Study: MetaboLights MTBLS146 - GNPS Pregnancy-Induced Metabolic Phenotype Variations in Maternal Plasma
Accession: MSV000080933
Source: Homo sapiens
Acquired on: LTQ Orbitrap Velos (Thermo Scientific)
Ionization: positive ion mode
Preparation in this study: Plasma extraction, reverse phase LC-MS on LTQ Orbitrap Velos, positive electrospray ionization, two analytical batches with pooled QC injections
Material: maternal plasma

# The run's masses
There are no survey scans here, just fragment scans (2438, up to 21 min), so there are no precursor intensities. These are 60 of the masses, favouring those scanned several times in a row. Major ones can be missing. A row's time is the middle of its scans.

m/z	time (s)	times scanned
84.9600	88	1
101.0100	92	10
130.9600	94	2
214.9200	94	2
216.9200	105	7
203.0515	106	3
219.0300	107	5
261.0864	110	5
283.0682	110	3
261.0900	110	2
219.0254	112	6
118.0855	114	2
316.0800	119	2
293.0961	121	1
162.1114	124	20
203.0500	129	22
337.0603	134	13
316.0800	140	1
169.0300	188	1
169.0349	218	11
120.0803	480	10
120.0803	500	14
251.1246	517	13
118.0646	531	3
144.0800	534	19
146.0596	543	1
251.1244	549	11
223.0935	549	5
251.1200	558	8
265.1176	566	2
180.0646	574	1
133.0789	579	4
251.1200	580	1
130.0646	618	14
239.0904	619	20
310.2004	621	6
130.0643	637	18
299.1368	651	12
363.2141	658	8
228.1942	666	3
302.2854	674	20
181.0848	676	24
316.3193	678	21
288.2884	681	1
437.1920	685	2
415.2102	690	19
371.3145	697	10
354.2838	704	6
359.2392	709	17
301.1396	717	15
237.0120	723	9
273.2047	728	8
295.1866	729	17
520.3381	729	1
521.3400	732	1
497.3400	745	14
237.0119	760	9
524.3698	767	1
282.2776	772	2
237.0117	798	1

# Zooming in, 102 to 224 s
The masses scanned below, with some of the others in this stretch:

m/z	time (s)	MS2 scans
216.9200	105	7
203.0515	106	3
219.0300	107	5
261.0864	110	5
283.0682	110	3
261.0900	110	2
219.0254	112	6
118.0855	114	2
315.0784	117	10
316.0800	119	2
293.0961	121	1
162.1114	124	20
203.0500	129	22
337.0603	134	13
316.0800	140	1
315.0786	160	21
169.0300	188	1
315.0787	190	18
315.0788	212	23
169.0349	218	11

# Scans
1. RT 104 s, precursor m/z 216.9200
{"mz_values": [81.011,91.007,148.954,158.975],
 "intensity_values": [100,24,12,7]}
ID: Reads as inorganic or metal-containing ion. This scan alone may not settle the call. Confidence 0.78.

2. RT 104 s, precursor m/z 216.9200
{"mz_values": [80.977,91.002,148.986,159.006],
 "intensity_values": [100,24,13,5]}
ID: Reads as inorganic or metal-containing ion. This scan alone may not settle the call. Confidence 0.78.

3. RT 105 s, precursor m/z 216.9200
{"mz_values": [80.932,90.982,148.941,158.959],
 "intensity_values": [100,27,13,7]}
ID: Reads as inorganic or metal-containing ion. Confidence 0.80.

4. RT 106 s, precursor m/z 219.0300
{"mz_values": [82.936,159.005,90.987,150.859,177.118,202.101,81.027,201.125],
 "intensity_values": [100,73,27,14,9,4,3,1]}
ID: Reads as inorganic or metal-containing ion. This scan alone may not settle the call. Confidence 0.78.

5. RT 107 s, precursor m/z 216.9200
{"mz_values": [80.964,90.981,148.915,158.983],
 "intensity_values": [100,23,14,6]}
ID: Reads as inorganic or metal-containing ion. This scan alone may not settle the call. Confidence 0.78.

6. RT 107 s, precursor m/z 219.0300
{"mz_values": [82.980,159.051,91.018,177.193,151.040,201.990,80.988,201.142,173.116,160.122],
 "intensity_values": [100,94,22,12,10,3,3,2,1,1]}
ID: Reads as inorganic or metal-containing ion. This scan alone may not settle the call. Confidence 0.78.

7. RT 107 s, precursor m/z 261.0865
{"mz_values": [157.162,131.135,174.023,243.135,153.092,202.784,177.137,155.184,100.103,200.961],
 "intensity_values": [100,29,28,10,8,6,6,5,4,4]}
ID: Composition C8H18N2NaO4S+; not identified further. This scan alone may not settle the call. Much of the strong signal is not assigned to this ion.

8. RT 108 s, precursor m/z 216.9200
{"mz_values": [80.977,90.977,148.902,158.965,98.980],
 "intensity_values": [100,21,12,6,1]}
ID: Reads as inorganic or metal-containing ion. Confidence 0.65.

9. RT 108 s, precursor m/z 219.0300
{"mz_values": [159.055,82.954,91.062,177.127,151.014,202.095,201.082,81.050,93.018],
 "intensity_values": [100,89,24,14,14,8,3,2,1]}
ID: Reads as inorganic or metal-containing ion. This scan alone may not settle the call. Confidence 0.78.

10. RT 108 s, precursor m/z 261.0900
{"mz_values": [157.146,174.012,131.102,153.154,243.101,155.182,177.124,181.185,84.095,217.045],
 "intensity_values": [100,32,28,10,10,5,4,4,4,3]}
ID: Composition C8H18N2NaO4S+; not identified further. This scan alone may not settle the call. Much of the strong signal is not assigned to this ion.

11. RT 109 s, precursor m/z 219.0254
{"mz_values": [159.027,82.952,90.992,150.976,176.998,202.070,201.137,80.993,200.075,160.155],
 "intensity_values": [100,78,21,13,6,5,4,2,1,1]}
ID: Reads as inorganic or metal-containing ion. This scan alone may not settle the call. Confidence 0.78.

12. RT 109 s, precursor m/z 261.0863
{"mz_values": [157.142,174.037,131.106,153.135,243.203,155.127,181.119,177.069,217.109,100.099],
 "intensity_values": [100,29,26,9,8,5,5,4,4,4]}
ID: Composition C8H18N2NaO4S+; not identified further. This scan alone may not settle the call. Much of the strong signal is not assigned to this ion.

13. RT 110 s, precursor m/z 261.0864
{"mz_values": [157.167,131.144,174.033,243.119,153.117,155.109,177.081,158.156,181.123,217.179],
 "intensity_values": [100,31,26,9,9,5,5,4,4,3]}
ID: Composition C8H18N2NaO4S+; not identified further. This scan alone may not settle the call. Much of the strong signal is not assigned to this ion.

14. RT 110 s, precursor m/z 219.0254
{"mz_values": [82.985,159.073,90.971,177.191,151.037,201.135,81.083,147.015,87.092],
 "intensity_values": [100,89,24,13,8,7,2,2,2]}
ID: Reads as inorganic or metal-containing ion. This scan alone may not settle the call. Confidence 0.78.

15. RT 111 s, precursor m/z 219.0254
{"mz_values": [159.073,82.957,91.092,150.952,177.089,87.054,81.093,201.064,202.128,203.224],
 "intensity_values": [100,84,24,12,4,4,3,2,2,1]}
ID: Reads as inorganic or metal-containing ion. This scan alone may not settle the call. Confidence 0.76.

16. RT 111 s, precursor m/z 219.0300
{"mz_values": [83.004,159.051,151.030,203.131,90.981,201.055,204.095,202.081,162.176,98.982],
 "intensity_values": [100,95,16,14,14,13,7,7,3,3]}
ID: Reads as inorganic or metal-containing ion. This scan alone may not settle the call. Confidence 0.78.

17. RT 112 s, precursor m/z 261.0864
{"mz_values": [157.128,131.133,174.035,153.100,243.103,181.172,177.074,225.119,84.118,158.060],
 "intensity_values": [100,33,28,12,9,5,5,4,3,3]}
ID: Composition C8H18N2NaO4S+; not identified further. This scan alone may not settle the call. Much of the strong signal is not assigned to this ion.

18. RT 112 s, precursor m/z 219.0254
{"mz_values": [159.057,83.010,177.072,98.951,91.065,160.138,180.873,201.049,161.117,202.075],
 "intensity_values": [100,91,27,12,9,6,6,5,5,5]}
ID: Reads as inorganic or metal-containing ion. This scan alone may not settle the call. Confidence 0.77.

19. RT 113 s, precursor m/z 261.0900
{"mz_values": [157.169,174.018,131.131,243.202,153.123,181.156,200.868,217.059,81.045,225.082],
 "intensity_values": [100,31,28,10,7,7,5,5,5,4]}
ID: Best ion formula, uncertain: C8H18N2NaO4S+. This scan alone may not settle the call. Much of the strong signal is not assigned to this ion.

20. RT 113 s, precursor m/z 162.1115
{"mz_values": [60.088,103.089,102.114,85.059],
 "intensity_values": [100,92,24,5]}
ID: Composition C7H16NO3+; not identified further. This scan alone may not settle the call. Much of the strong signal is not assigned to this ion.

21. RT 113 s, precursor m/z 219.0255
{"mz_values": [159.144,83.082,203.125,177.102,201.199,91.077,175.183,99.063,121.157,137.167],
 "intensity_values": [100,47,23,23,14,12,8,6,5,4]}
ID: Reads as inorganic or metal-containing ion. This scan alone may not settle the call. Confidence 0.76.

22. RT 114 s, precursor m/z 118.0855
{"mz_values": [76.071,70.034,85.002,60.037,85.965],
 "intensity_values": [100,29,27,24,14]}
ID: Composition C5H12NO2+; not identified further. This scan alone may not settle the call. Much of the strong signal is not assigned to this ion.

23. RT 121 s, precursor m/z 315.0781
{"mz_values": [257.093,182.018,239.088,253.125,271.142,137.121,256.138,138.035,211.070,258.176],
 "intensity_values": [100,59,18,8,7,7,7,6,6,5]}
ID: Best ion formula, uncertain: C10H16N2NaO8+. This scan alone may not settle the call. Much of the strong signal is not assigned to this ion.

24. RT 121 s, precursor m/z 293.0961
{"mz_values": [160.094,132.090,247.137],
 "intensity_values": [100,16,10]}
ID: Composition C10H17N2O8+; not identified further. This scan alone may not settle the call. Much of the strong signal is not assigned to this ion.

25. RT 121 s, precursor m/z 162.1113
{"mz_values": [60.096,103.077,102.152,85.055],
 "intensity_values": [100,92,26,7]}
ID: Best ion formula, uncertain: C7H16NO3+. This scan alone may not settle the call. Much of the strong signal is not assigned to this ion.

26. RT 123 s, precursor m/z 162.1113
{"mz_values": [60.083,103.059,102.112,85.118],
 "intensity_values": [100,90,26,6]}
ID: Best ion formula, uncertain: C7H16NO3+. This scan alone may not settle the call. Much of the strong signal is not assigned to this ion.

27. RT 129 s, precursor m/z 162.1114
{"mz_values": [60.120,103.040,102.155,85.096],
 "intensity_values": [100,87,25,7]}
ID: Best ion formula, uncertain: C7H16NO3+. Much of the strong signal is not assigned to this ion.

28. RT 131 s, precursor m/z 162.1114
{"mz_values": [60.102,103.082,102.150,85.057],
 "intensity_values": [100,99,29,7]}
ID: Best ion formula, uncertain: C7H16NO3+. This scan alone may not settle the call. Much of the strong signal is not assigned to this ion.

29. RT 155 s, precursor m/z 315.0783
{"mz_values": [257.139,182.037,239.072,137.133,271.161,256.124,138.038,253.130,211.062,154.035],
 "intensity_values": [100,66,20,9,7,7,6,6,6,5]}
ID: Best ion formula, uncertain: C10H16N2NaO8+. This scan alone may not settle the call. Much of the strong signal is not assigned to this ion.

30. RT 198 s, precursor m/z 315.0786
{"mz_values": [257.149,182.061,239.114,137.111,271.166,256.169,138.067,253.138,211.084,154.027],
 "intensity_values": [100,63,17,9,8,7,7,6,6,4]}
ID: Composition C10H16N2NaO8+; not identified further. This scan alone may not settle the call. Much of the strong signal is not assigned to this ion.

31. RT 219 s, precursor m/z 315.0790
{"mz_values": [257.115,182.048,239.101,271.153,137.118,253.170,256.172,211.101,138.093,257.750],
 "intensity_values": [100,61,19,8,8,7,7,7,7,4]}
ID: Best ion formula, uncertain: C10H16N2NaO8+. This scan alone may not settle the call. Much of the strong signal is not assigned to this ion.

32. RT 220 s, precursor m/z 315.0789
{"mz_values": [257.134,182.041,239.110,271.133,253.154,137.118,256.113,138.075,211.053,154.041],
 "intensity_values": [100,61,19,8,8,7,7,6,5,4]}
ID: Best ion formula, uncertain: C10H16N2NaO8+. Much of the strong signal is not assigned to this ion.

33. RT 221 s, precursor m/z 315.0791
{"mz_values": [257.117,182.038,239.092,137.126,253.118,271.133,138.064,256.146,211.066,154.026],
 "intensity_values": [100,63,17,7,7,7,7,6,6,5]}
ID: Best ion formula, uncertain: C10H16N2NaO8+. This scan alone may not settle the call. Much of the strong signal is not assigned to this ion.

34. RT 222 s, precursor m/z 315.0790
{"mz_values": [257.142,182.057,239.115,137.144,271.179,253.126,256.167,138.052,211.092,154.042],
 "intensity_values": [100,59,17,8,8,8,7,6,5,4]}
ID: Best ion formula, uncertain: C10H16N2NaO8+. This scan alone may not settle the call. Much of the strong signal is not assigned to this ion.

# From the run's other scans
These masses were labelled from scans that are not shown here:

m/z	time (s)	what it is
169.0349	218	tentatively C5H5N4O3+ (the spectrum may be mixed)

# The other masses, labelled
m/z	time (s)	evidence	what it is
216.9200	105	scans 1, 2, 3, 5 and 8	probably an inorganic or metal-containing ion
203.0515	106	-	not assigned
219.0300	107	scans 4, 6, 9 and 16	probably an inorganic or metal-containing ion
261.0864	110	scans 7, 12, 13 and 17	probably C8H18N2NaO4S+ (the spectrum may be mixed)
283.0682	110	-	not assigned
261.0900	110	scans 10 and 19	probably C8H18N2NaO4S+ (the spectrum may be mixed)
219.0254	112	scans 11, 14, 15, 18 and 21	probably an inorganic or metal-containing ion
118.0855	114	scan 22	probably C5H12NO2+ (the spectrum may be mixed)
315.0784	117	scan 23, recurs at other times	tentatively C10H16N2NaO8+ (the spectrum may be mixed) (perhaps background, or a peak's tail)
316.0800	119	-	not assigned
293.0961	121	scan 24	probably C10H17N2O8+ (the spectrum may be mixed)
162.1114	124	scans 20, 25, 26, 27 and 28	probably C7H16NO3+ (the spectrum may be mixed)
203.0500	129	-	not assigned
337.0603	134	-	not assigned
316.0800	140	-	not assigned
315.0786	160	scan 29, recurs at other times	tentatively C10H16N2NaO8+ (the spectrum may be mixed) (perhaps background, or a peak's tail)
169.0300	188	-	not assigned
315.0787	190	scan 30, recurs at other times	probably C10H16N2NaO8+ (the spectrum may be mixed) (perhaps background, or a peak's tail)
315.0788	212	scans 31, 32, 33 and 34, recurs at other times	tentatively C10H16N2NaO8+ (the spectrum may be mixed) (perhaps background, or a peak's tail)